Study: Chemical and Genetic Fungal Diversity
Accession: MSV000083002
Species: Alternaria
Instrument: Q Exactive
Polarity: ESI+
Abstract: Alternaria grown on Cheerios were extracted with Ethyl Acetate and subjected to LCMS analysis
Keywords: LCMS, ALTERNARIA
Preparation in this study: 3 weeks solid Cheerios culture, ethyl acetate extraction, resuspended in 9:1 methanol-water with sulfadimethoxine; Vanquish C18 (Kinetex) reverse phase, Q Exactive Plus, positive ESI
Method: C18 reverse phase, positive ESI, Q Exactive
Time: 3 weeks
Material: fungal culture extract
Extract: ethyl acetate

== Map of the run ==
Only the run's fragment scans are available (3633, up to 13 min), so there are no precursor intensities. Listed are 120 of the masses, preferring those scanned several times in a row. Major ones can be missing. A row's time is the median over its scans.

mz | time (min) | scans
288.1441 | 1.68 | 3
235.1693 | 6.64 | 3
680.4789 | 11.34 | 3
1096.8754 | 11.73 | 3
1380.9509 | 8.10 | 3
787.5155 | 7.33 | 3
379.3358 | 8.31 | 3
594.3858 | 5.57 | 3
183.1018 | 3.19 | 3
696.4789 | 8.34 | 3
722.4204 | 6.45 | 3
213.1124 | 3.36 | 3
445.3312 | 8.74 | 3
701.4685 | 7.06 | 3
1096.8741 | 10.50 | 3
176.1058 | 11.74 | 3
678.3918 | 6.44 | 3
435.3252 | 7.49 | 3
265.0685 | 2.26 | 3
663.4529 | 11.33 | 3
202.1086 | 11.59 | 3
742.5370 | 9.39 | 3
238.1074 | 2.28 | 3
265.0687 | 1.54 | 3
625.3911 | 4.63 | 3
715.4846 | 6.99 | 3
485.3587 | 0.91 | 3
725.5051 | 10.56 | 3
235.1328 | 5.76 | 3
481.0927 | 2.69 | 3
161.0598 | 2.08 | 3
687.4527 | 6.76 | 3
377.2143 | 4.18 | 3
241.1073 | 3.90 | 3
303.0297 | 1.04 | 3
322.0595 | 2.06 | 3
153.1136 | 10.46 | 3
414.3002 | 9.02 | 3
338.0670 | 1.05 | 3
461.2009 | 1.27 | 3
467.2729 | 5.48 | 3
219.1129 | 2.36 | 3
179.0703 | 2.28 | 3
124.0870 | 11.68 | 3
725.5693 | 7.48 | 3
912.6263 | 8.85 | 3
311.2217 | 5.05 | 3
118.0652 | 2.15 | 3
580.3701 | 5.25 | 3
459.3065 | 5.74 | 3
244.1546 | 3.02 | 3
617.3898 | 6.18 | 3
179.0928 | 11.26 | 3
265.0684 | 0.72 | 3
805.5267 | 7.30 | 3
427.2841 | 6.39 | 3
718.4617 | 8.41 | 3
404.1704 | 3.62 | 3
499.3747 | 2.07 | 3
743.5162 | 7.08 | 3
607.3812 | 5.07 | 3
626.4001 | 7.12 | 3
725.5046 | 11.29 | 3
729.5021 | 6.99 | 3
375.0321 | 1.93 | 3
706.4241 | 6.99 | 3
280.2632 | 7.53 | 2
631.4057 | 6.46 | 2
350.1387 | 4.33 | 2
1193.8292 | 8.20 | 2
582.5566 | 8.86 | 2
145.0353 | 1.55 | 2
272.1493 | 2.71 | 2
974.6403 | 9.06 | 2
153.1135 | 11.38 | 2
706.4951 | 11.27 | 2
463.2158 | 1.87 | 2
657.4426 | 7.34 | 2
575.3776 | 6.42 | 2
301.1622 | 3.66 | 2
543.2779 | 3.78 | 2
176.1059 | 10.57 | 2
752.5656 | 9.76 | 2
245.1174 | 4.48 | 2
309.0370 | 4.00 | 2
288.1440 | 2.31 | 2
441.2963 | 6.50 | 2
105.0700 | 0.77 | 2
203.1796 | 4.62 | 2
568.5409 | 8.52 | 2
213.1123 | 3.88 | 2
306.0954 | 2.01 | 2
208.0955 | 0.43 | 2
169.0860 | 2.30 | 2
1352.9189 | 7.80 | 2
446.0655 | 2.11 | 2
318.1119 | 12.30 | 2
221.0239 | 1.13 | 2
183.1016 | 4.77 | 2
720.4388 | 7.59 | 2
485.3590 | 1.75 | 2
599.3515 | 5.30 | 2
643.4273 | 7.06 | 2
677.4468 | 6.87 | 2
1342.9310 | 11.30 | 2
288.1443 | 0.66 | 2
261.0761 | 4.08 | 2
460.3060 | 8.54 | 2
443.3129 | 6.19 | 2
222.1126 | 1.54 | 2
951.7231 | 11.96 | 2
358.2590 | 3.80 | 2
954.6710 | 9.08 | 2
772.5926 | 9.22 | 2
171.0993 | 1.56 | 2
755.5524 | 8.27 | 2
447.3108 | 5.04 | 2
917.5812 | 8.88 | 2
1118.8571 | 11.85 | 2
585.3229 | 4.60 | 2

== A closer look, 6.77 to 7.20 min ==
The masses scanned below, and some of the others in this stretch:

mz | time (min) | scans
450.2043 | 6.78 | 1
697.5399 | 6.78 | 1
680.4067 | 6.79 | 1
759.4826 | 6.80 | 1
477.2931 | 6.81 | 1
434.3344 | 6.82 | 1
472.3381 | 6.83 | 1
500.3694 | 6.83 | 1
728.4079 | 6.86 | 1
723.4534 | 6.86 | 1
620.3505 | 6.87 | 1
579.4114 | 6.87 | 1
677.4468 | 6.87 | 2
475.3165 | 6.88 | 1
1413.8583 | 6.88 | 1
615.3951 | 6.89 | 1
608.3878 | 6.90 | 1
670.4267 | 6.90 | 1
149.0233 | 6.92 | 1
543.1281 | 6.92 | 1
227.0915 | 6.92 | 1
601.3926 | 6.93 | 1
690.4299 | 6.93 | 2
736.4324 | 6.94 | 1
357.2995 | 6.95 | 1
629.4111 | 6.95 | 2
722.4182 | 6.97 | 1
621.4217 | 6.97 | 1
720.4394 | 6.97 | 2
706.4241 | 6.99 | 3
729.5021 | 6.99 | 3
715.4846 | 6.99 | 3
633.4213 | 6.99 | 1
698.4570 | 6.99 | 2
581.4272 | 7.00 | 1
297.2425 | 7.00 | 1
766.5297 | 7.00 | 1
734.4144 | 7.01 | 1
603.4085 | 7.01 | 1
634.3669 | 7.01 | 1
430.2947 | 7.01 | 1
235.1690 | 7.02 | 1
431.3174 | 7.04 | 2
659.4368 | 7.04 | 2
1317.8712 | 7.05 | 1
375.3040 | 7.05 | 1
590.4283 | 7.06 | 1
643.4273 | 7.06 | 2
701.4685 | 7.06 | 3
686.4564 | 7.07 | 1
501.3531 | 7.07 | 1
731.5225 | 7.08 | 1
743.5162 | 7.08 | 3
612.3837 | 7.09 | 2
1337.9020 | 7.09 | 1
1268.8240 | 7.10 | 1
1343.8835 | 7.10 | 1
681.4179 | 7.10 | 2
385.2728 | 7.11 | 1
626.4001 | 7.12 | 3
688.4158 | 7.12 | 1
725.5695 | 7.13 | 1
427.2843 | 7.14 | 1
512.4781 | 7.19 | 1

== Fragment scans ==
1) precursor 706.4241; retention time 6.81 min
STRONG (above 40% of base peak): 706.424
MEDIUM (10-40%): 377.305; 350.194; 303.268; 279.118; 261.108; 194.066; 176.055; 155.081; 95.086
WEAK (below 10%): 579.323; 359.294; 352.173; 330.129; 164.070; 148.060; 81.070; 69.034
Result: Ion C35H61N3NaO10+, likely [M+Na]+ of C35H61N3O10; structure open. Another ion of the same compound would help confirm this. (p = 0.81).
Fragment ions: 69.034 = C4H5O+; 81.070 = C6H9+; 95.086 = C7H11+; 148.060 = C5H10NO4+; 155.081 = C7H11N2O2+; 164.070 = C9H10NO2+; 176.055 = C6H10NO5+; 194.066 = C6H12NO6+; 261.108 = C10H17N2O6+; 279.118 = C10H19N2O7+; 303.268 = C21H35O+; 330.129 = C13H20N3O7+; 359.294 = C24H39O2+; 377.305 = C24H41O3+; 706.424 = C35H61N3NaO10+ (precursor)

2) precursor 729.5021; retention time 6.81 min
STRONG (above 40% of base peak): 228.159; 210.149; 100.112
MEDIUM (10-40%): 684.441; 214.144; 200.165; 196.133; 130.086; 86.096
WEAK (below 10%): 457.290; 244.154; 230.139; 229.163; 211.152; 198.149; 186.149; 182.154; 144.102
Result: Low-mass fragments fit 144.102 C7H14NO2+, 130.086 C6H12NO2+, 100.112 C6H14N+, 86.096 C5H12N+.

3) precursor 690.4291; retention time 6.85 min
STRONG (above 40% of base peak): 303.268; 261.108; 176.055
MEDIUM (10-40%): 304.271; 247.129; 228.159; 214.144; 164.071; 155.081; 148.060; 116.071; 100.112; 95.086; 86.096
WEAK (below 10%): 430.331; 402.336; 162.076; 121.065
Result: [M+Na]+ of C35H61N3O9; a weak lead is CCC(C)C1C(=O)OC(C(C)C)C(=O)N(C)C(CC(C)C)C(=O)OC(C(C)C)C(=O)N(C)C(C(C)C)C(=O)OC(C(C)C)C(=O)N1C or something close to it. (p = 0.51). Likely class: Peptidomimetics. Another ion of the same compound would help confirm this.
Fragment ions: 86.096 = C5H12N+; 95.086 = C7H11+; 100.112 = C6H14N+; 116.071 = C5H10NO2+; 121.065 = C8H9O+; 148.060 = C5H10NO4+; 155.081 = C7H11N2O2+; 162.076 = C6H12NO4+; 164.071 = C9H10NO2+; 176.055 = C6H10NO5+; 214.144 = C11H20NO3+; 228.159 = C12H22NO3+; 247.129 = C10H19N2O5+; 261.108 = C10H17N2O6+; 303.268 = C21H35O+

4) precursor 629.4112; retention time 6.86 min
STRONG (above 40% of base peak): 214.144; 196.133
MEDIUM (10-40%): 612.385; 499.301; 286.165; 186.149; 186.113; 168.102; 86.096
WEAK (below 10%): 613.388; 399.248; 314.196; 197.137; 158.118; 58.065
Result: [M+NH4]+ of C31H53N3O9; a weak lead is enniatin J1, CC(C)C1OC(=O)C(C(C)C)N(C)C(=O)C(C(C)C)OC(=O)C(C(C)C)N(C)C(=O)C(C(C)C)OC(=O)C(C)N(C)C1=O or something close to it. (p = 0.52).
Chance of each structure for C31H53N3O9 [M+NH4]+: enniatin J1, CC(C)C1OC(=O)C(C(C)C)N(C)C(=O)C(C(C)C)OC(=O)C(C(C)C)N(C)C(=O)C(C(C)C)OC(=O)C(C)N(C)C1=O 0.42; CC1OC(=O)C(C(C)C)N(C)C(=O)C(C(C)C)OC(=O)C(C(C)C)N(C)C(=O)C(C(C)C)OC(=O)C(C(C)C)N(C)C1=O 0.24; other 0.34
Fragment ions: 58.065 = C3H8N+; 86.096 = C5H12N+; 158.118 = C8H16NO2+; 168.102 = C9H14NO2+; 186.113 = C9H16NO3+; 186.149 = C10H20NO2+; 196.133 = C11H18NO2+; 214.144 = C11H20NO3+; 286.165 = C14H24NO5+; 314.196 = C16H28NO5+; 399.248 = C20H35N2O6+; 499.301 = C25H43N2O8+; 612.385 = C31H54N3O9+

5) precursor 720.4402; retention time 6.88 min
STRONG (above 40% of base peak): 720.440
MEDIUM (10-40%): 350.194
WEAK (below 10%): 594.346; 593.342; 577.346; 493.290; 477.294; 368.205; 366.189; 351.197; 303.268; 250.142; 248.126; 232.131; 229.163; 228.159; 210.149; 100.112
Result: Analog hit: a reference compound | CCC(C)C1C(=O)OC(C(C)C)C(=O)N(C)C(C(C)C)C(=O)OC(C(C)C)C(=O)N(C)C(C(C)C)C(=O)OC(CC(C)C)C(=O)N1C | [M+Na]+ | delta +30.0106 | +CH2O. That gives C36H63N3O10 ([M+Na]+).
Fragment ions: 100.112 = C6H14N+; 210.149 = C12H20NO2+; 232.131 = C12H19NNaO2+; 248.126 = C12H19NNaO3+; 250.142 = C12H21NNaO3+; 368.205 = C17H31NNaO6+; 577.346 = C29H50N2NaO8+; 720.440 = C36H63N3NaO10+ (precursor)

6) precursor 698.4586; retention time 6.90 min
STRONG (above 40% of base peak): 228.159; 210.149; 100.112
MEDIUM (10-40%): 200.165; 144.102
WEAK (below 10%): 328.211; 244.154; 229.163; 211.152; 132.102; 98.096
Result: Elutes with scan 5, and together they fit one molecule, C36H63N3O10, as [M+Na]+ there and [M+H]+ here. So this ion is probably C36H64N3O10+.
Fragment ions: 98.096 = C6H12N+; 100.112 = C6H14N+; 200.165 = C11H22NO2+; 210.149 = C12H20NO2+; 228.159 = C12H22NO3+; 244.154 = C12H22NO4+; 328.211 = C17H30NO5+

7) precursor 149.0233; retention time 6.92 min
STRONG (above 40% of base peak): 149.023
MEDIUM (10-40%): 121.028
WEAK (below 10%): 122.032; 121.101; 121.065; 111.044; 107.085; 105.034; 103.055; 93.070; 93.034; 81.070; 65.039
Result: The ion is C8H5O3+. (p = 1.00).
Fragment ions: 65.039 = C5H5+; 93.034 = C6H5O+; 105.034 = C7H5O+; 121.028 = C7H5O2+; 149.023 = C8H5O3+ (precursor)

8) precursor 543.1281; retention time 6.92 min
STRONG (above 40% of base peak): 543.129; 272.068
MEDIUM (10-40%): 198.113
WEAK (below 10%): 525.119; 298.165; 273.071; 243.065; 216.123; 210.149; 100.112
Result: The ion at 272.068 would be the monomer if this is a proton-bound dimer. Low-mass fragments fit 100.112 C6H14N+. Formula candidates: C22H27N2O12S+, score 0.15; C18H27N2O17+, score 0.12.

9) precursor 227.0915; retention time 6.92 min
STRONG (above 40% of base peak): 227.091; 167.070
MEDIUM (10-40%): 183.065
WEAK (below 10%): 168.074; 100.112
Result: Ion C11H15O5+, likely [M+H]+ of C11H14O5; structure open. (p = 0.91).
Fragment ions: 167.070 = C9H11O3+; 183.065 = C9H11O4+; 227.091 = C11H15O5+ (precursor)

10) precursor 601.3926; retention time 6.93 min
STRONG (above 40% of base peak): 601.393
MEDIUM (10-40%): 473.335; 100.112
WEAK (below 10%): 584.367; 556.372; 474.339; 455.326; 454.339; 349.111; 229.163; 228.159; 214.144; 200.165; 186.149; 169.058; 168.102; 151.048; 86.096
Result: Precursor loses NH3 to 584.367, CH3NO to 556.372. Low-mass fragments fit 100.112 C6H14N+, 86.096 C5H12N+.

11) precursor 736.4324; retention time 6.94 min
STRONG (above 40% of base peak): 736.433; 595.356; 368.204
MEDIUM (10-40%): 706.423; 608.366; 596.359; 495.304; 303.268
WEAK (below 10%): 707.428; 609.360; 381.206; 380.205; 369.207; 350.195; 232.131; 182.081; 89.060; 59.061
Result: Precursor loses CH2O to 706.423. Low-mass fragments fit 89.060 C4H9O2+, 59.061 C2H7N2+.

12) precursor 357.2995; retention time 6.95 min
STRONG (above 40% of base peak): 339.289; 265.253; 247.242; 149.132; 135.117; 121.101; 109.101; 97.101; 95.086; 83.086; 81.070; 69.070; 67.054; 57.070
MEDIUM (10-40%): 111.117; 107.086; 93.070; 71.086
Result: [M+H]+ of MG 18:1, C21H40O4; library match, given at the level the spectrum supports.
Fragment ions: 57.070 = C4H9+; 67.054 = C5H7+; 69.070 = C5H9+; 71.086 = C5H11+; 81.070 = C6H9+; 83.086 = C6H11+; 93.070 = C7H9+; 95.086 = C7H11+; 97.101 = C7H13+; 107.086 = C8H11+; 109.101 = C8H13+; 111.117 = C8H15+; 121.101 = C9H13+; 135.117 = C10H15+; 149.132 = C11H17+; 247.242 = C18H31+; 265.253 = C18H33O+; 339.289 = C21H39O3+

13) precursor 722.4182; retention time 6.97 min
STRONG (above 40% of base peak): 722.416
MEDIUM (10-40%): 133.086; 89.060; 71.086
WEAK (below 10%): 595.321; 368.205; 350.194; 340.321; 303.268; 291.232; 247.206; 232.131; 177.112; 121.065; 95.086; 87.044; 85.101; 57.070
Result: Low-mass fragments fit 133.086 C6H13O3+, 121.065 C8H9O+, 95.086 C7H11+, 89.060 C4H9O2+, 87.044 C4H7O2+, 85.101 C6H13+, 71.086 C5H11+, 57.070 C4H9+.

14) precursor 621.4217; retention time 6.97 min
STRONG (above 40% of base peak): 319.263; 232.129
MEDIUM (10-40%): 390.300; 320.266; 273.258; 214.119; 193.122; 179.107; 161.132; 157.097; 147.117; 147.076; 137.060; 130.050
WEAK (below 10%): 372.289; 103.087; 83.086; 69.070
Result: Ion C33H57N4O7+, likely [M+H]+ of C33H56N4O7; structure open. (p = 0.82).
Fragment ions: 69.070 = C5H9+; 83.086 = C6H11+; 103.087 = C4H11N2O+; 130.050 = C5H8NO3+; 137.060 = C8H9O2+; 147.076 = C5H11N2O3+; 147.117 = C11H15+; 157.097 = C7H13N2O2+; 161.132 = C12H17+; 179.107 = C11H15O2+; 193.122 = C12H17O2+; 214.119 = C9H16N3O3+; 232.129 = C9H18N3O4+; 273.258 = C20H33+; 319.263 = C21H35O2+; 372.289 = C24H38NO2+; 390.300 = C24H40NO3+

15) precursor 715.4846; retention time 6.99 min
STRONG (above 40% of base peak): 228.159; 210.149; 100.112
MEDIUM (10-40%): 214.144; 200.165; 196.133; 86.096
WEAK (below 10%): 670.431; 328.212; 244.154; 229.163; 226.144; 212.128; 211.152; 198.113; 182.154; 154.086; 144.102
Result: Comes out with scan 5, and together they fit one molecule, C36H63N3O10, as [M+Na]+ there and [M+NH4]+ here. So this ion is probably C36H67N4O10+.
Fragment ions: 86.096 = C5H12N+; 100.112 = C6H14N+; 144.102 = C7H14NO2+; 154.086 = C8H12NO2+; 182.154 = C11H20NO+; 196.133 = C11H18NO2+; 198.113 = C10H16NO3+; 200.165 = C11H22NO2+; 210.149 = C12H20NO2+; 212.128 = C11H18NO3+; 214.144 = C11H20NO3+; 226.144 = C12H20NO3+; 228.159 = C12H22NO3+; 244.154 = C12H22NO4+; 328.212 = C17H30NO5+

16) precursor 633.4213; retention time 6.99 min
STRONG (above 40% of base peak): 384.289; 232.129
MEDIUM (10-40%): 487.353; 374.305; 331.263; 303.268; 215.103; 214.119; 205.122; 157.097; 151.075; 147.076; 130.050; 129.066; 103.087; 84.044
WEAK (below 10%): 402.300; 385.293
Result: Ion C34H57N4O7+, likely [M+H]+ of C34H56N4O7; structure open. (p = 0.85).
Fragment ions: 84.044 = C4H6NO+; 103.087 = C4H11N2O+; 129.066 = C5H9N2O2+; 130.050 = C5H8NO3+; 147.076 = C5H11N2O3+; 151.075 = C9H11O2+; 157.097 = C7H13N2O2+; 205.122 = C13H17O2+; 214.119 = C9H16N3O3+; 215.103 = C9H15N2O4+; 232.129 = C9H18N3O4+; 303.268 = C21H35O+; 331.263 = C22H35O2+; 374.305 = C24H40NO2+; 384.289 = C25H38NO2+; 402.300 = C25H40NO3+; 487.353 = C29H47N2O4+

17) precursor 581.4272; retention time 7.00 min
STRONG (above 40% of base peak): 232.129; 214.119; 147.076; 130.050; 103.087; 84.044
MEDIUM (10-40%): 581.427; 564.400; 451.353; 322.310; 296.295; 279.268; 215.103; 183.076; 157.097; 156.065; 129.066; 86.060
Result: Ion C31H57N4O6+, likely [M+H]+ of C31H56N4O6; structure open. (p = 0.77).
Fragment ions: 84.044 = C4H6NO+; 86.060 = C4H8NO+; 103.087 = C4H11N2O+; 129.066 = C5H9N2O2+; 130.050 = C5H8NO3+; 147.076 = C5H11N2O3+; 156.065 = C7H10NO3+; 157.097 = C7H13N2O2+; 183.076 = C8H11N2O3+; 214.119 = C9H16N3O3+; 215.103 = C9H15N2O4+; 232.129 = C9H18N3O4+; 279.268 = C19H35O+; 296.295 = C19H38NO+; 322.310 = C21H40NO+; 451.353 = C26H47N2O4+; 564.400 = C31H54N3O6+; 581.427 = C31H57N4O6+ (precursor)

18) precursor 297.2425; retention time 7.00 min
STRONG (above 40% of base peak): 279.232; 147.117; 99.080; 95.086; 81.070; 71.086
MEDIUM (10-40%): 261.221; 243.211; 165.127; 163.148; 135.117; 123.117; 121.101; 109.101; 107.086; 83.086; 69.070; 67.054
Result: The ion is C18H33O3+. (p = 1.00).
Fragment ions: 67.054 = C5H7+; 69.070 = C5H9+; 71.086 = C5H11+; 81.070 = C6H9+; 83.086 = C6H11+; 95.086 = C7H11+; 99.080 = C6H11O+; 107.086 = C8H11+; 109.101 = C8H13+; 121.101 = C9H13+; 123.117 = C9H15+; 135.117 = C10H15+; 147.117 = C11H15+; 163.148 = C12H19+; 165.127 = C11H17O+; 243.211 = C18H27+; 261.221 = C18H29O+; 279.232 = C18H31O2+

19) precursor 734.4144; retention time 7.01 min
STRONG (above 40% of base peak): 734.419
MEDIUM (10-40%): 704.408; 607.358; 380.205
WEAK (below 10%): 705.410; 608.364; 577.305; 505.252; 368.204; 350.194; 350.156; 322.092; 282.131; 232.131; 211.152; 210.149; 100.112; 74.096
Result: Low-mass fragments fit 100.112 C6H14N+, 74.096 C4H12N+.

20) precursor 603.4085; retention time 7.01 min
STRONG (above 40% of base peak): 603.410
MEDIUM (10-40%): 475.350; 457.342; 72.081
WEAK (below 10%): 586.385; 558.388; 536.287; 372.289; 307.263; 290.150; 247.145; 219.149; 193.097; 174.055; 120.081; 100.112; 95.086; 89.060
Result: Appears at about the same time as scan 17, and the two masses fit one molecule, C31H56N4O6, as [M+H]+ there and [M+Na]+ here. The ion is then C31H56N4NaO6+.
Fragment ions: 72.081 = C4H10N+; 95.086 = C7H11+; 100.112 = C6H14N+; 120.081 = C8H10N+; 174.055 = C10H8NO2+; 193.097 = C10H13N2O2+; 219.149 = C13H19N2O+; 247.145 = C14H19N2O2+; 290.150 = C15H20N3O3+; 307.263 = C20H35O2+; 372.289 = C24H38NO2+; 558.388 = C30H53N3NaO5+; 586.385 = C31H53N3NaO6+; 603.410 = C31H56N4NaO6+ (precursor)

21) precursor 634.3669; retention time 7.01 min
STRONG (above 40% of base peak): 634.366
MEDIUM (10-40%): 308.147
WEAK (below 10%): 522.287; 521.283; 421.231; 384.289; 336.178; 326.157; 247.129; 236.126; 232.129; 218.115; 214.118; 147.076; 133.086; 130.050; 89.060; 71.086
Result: Elutes with scan 4, and the two masses fit one molecule, C31H53N3O9, as [M+NH4]+ there and [M+Na]+ here. Without that clue: [M+Na]+ of C31H53N3O9; a weak lead is CC1OC(=O)C(C(C)C)N(C)C(=O)C(C(C)C)OC(=O)C(C(C)C)N(C)C(=O)C(C(C)C)OC(=O)C(C(C)C)N(C)C1=O or something close to it. (p = 0.50).
Chance of each structure for C31H53N3O9 [M+Na]+: CC1OC(=O)C(C(C)C)N(C)C(=O)C(C(C)C)OC(=O)C(C(C)C)N(C)C(=O)C(C(C)C)OC(=O)C(C(C)C)N(C)C1=O 0.13; enniatin J1, CC(C)C1OC(=O)C(C(C)C)N(C)C(=O)C(C(C)C)OC(=O)C(C(C)C)N(C)C(=O)C(C(C)C)OC(=O)C(C)N(C)C1=O 0.06; other 0.81
Fragment ions: 71.086 = C5H11+; 130.050 = C5H8NO3+; 147.076 = C5H11N2O3+; 214.118 = C9H16N3O3+; 218.115 = C11H17NNaO2+; 232.129 = C9H18N3O4+; 236.126 = C11H19NNaO3+; 247.129 = C10H19N2O5+; 308.147 = C14H23NNaO5+; 421.231 = C20H34N2NaO6+; 521.283 = C25H42N2NaO8+; 634.366 = C31H53N3NaO9+ (precursor)

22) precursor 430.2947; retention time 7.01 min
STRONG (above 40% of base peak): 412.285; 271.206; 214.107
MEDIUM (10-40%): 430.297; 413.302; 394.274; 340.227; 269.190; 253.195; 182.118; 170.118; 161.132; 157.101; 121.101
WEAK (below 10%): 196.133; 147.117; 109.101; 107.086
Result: [M+H]+ of C26H39NO4; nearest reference CCC(C)c1c(O)c(C(=O)C2C3C(C)CC(C)CC3C=CC2C2(C)OC2C)c(O)n1C, or a close isomer.
Fragment ions: 107.086 = C8H11+; 109.101 = C8H13+; 121.101 = C9H13+; 147.117 = C11H15+; 161.132 = C12H17+; 170.118 = C9H16NO2+; 182.118 = C10H16NO2+; 196.133 = C11H18NO2+; 214.107 = C10H16NO4+; 340.227 = C22H30NO2+; 394.274 = C26H36NO2+; 412.285 = C26H38NO3+; 430.297 = C26H40NO4+ (precursor)

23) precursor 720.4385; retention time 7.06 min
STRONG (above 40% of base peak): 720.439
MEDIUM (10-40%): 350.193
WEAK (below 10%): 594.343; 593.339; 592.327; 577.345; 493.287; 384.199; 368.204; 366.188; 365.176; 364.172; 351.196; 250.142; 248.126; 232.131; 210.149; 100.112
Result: Level 3: related to the [M+Na]+ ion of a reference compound, CCC(C)C1C(=O)OC(C(C)C)C(=O)N(C)C(C(C)C)C(=O)OC(C(C)C)C(=O)N(C)C(C(C)C)C(=O)OC(CC(C)C)C(=O)N1C, with +CH2O (+30.0106 Da). So [M+Na]+ of C36H63N3O10. The formula is firmer than the structure.
Fragment ions: 100.112 = C6H14N+; 210.149 = C12H20NO2+; 232.131 = C12H19NNaO2+; 248.126 = C12H19NNaO3+; 250.142 = C12H21NNaO3+; 493.287 = C24H42N2NaO7+; 577.345 = C29H50N2NaO8+; 593.339 = C29H50N2NaO9+; 720.439 = C36H63N3NaO10+ (precursor)

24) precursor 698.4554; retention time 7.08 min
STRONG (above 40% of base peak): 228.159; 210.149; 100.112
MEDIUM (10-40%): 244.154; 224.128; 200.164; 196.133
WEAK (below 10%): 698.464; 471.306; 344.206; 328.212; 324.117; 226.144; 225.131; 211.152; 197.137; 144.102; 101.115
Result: Comes out with scan 5, and together they fit one molecule, C36H63N3O10, as [M+Na]+ there and [M+H]+ here. That would make the ion C36H64N3O10+.
Fragment ions: 100.112 = C6H14N+; 196.133 = C11H18NO2+; 200.164 = C11H22NO2+; 210.149 = C12H20NO2+; 226.144 = C12H20NO3+; 228.159 = C12H22NO3+; 244.154 = C12H22NO4+; 328.212 = C17H30NO5+; 344.206 = C17H30NO6+; 471.306 = C24H43N2O7+; 698.464 = C36H64N3O10+ (precursor)

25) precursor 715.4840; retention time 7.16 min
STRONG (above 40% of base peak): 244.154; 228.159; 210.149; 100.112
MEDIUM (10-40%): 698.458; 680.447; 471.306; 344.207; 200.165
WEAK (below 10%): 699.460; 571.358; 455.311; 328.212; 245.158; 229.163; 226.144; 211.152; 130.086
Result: This mass peaks at the same time as that of scan 5, and together they fit one molecule, C36H63N3O10, as [M+Na]+ there and [M+NH4]+ here. That would make the ion C36H67N4O10+.
Fragment ions: 100.112 = C6H14N+; 130.086 = C6H12NO2+; 200.165 = C11H22NO2+; 210.149 = C12H20NO2+; 226.144 = C12H20NO3+; 228.159 = C12H22NO3+; 244.154 = C12H22NO4+; 328.212 = C17H30NO5+; 344.207 = C17H30NO6+; 455.311 = C24H43N2O6+; 471.306 = C24H43N2O7+; 571.358 = C29H51N2O9+; 680.447 = C36H62N3O9+; 698.458 = C36H64N3O10+

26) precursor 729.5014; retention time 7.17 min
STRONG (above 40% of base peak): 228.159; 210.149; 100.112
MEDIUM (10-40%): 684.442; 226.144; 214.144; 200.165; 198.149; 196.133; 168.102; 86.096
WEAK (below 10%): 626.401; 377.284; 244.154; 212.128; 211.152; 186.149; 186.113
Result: Precursor loses C2H7N to 684.442. Low-mass fragments fit 100.112 C6H14N+, 86.096 C5H12N+. Formula candidates: C40H70N2NaO8+, score 0.17.

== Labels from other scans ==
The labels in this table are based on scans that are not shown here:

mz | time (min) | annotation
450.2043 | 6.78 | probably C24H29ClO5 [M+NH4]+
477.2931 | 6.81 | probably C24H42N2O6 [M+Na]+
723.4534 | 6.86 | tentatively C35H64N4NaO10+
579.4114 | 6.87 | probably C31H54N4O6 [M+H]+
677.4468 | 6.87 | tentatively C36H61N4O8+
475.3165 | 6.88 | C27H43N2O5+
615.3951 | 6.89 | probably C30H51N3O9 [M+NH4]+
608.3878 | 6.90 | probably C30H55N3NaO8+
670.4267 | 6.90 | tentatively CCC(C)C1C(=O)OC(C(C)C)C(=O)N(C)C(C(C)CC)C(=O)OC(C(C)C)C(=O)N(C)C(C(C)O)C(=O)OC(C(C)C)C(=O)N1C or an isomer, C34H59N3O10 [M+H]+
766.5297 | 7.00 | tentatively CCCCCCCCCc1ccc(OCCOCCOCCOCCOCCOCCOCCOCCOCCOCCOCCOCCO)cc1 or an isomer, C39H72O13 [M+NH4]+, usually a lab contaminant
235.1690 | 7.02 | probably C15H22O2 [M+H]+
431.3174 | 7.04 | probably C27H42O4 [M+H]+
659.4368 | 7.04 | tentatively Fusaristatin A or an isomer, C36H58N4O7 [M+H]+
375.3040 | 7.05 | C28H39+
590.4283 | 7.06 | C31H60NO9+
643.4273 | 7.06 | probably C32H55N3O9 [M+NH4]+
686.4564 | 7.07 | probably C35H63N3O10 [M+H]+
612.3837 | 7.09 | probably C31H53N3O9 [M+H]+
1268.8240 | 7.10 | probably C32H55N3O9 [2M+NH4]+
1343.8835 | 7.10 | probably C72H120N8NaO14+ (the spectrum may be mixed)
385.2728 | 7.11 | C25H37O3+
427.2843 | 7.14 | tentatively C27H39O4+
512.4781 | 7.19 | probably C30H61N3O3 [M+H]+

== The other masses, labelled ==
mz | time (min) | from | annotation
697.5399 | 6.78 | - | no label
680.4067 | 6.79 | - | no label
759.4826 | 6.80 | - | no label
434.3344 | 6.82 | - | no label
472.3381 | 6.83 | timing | probably [M+NH4]+ of the molecule that gives 477.2931 (C24H42N2O6)
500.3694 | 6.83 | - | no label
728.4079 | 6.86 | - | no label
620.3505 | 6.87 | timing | probably [M+Na]+ of the molecule that gives 615.3951 (C30H51N3O9)
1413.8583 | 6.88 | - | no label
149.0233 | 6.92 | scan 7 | C8H5O3+
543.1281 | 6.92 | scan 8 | no label
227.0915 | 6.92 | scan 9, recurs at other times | probably C11H14O5 [M+H]+ (perhaps background, or a peak's tail)
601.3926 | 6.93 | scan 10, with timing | probably [M+Na]+ of the molecule that gives 579.4114 (C31H54N4O6)
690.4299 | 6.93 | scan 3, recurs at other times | tentatively CCC(C)C1C(=O)OC(C(C)C)C(=O)N(C)C(CC(C)C)C(=O)OC(C(C)C)C(=O)N(C)C(C(C)C)C(=O)OC(C(C)C)C(=O)N1C or an isomer, C35H61N3O9 [M+Na]+ (perhaps background, or a peak's tail)
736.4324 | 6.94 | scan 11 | no label
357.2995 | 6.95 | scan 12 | putatively MG 18:1, C21H40O4 [M+H]+
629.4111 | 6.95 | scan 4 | tentatively enniatin J1 or an isomer, C31H53N3O9 [M+NH4]+
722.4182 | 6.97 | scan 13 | no label
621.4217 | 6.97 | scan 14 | probably C33H56N4O7 [M+H]+
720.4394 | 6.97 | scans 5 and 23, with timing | probably [M+Na]+ of the molecule that gives 698.4570 (C36H63N3O10)
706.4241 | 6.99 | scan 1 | probably C35H61N3O10 [M+Na]+
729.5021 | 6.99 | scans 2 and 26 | no label
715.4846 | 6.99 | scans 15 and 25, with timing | probably [M+NH4]+ of the molecule that gives 698.4570 (C36H63N3O10)
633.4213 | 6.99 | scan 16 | probably C34H56N4O7 [M+H]+
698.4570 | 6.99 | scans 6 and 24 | probably C36H63N3O10 [M+H]+
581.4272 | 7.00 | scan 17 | probably C31H56N4O6 [M+H]+
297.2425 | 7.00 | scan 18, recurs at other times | C18H33O3+ (perhaps background, or a peak's tail)
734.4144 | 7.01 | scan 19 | no label
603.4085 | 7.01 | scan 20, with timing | probably [M+Na]+ of the molecule that gives 581.4272 (C31H56N4O6)
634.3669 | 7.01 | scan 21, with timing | tentatively CC1OC(=O)C(C(C)C)N(C)C(=O)C(C(C)C)OC(=O)C(C(C)C)N(C)C(=O)C(C(C)C)OC(=O)C(C(C)C)N(C)C1=O or an isomer, C31H53N3O9 [M+Na]+, though it may just be [M+Na]+ of the molecule that gives 629.4111 (tentatively enniatin J1 or an isomer)
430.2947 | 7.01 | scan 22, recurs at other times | tentatively CCC(C)c1c(O)c(C(=O)C2C3C(C)CC(C)CC3C=CC2C2(C)OC2C)c(O)n1C or an isomer, C26H39NO4 [M+H]+ (perhaps background, or a peak's tail)
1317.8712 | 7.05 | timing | probably [2M+H]+ of the molecule that gives 659.4368 (tentatively Fusaristatin A or an isomer)
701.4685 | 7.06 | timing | probably [M+NH4]+ of the molecule that gives 706.4241 (C35H61N3O10)
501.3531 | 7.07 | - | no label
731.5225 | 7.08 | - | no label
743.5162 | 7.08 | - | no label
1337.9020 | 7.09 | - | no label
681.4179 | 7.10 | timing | probably [M+Na]+ of the molecule that gives 659.4368 (tentatively Fusaristatin A or an isomer)
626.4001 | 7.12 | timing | probably [M+H]+ of the molecule that gives 643.4273 (C32H55N3O9)
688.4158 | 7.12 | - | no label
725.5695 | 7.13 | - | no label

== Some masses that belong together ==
- At 6.81 min, 2 masses probably come from one molecule, C24H42N2O6: 477.2931 [M+Na]+ and 472.3381 [M+NH4]+.
- At 6.87 min, 2 masses probably come from one molecule, C31H54N4O6: 579.4114 [M+H]+ and 601.3926 [M+Na]+.
- At 6.89 min, 2 masses probably come from one molecule, C30H51N3O9: 615.3951 [M+NH4]+ and 620.3505 [M+Na]+.
- At 6.99 min, 2 masses probably come from one molecule, C35H61N3O10: 706.4241 [M+Na]+ and 701.4685 [M+NH4]+.
- At 6.99 min, 3 masses probably come from one molecule, C36H63N3O10: 698.4570 [M+H]+, 720.4394 [M+Na]+ and 715.4846 [M+NH4]+.
- At 7.00 min, 2 masses probably come from one molecule, C31H56N4O6: 581.4272 [M+H]+ and 603.4085 [M+Na]+.
- At 7.04 min, 3 masses probably come from one molecule, tentatively Fusaristatin A or an isomer (C36H58N4O7): 659.4368 [M+H]+, 681.4179 [M+Na]+ and 1317.8712 [2M+H]+.
- At 7.06 min, 2 masses probably come from one molecule, C32H55N3O9: 643.4273 [M+NH4]+ and 626.4001 [M+H]+.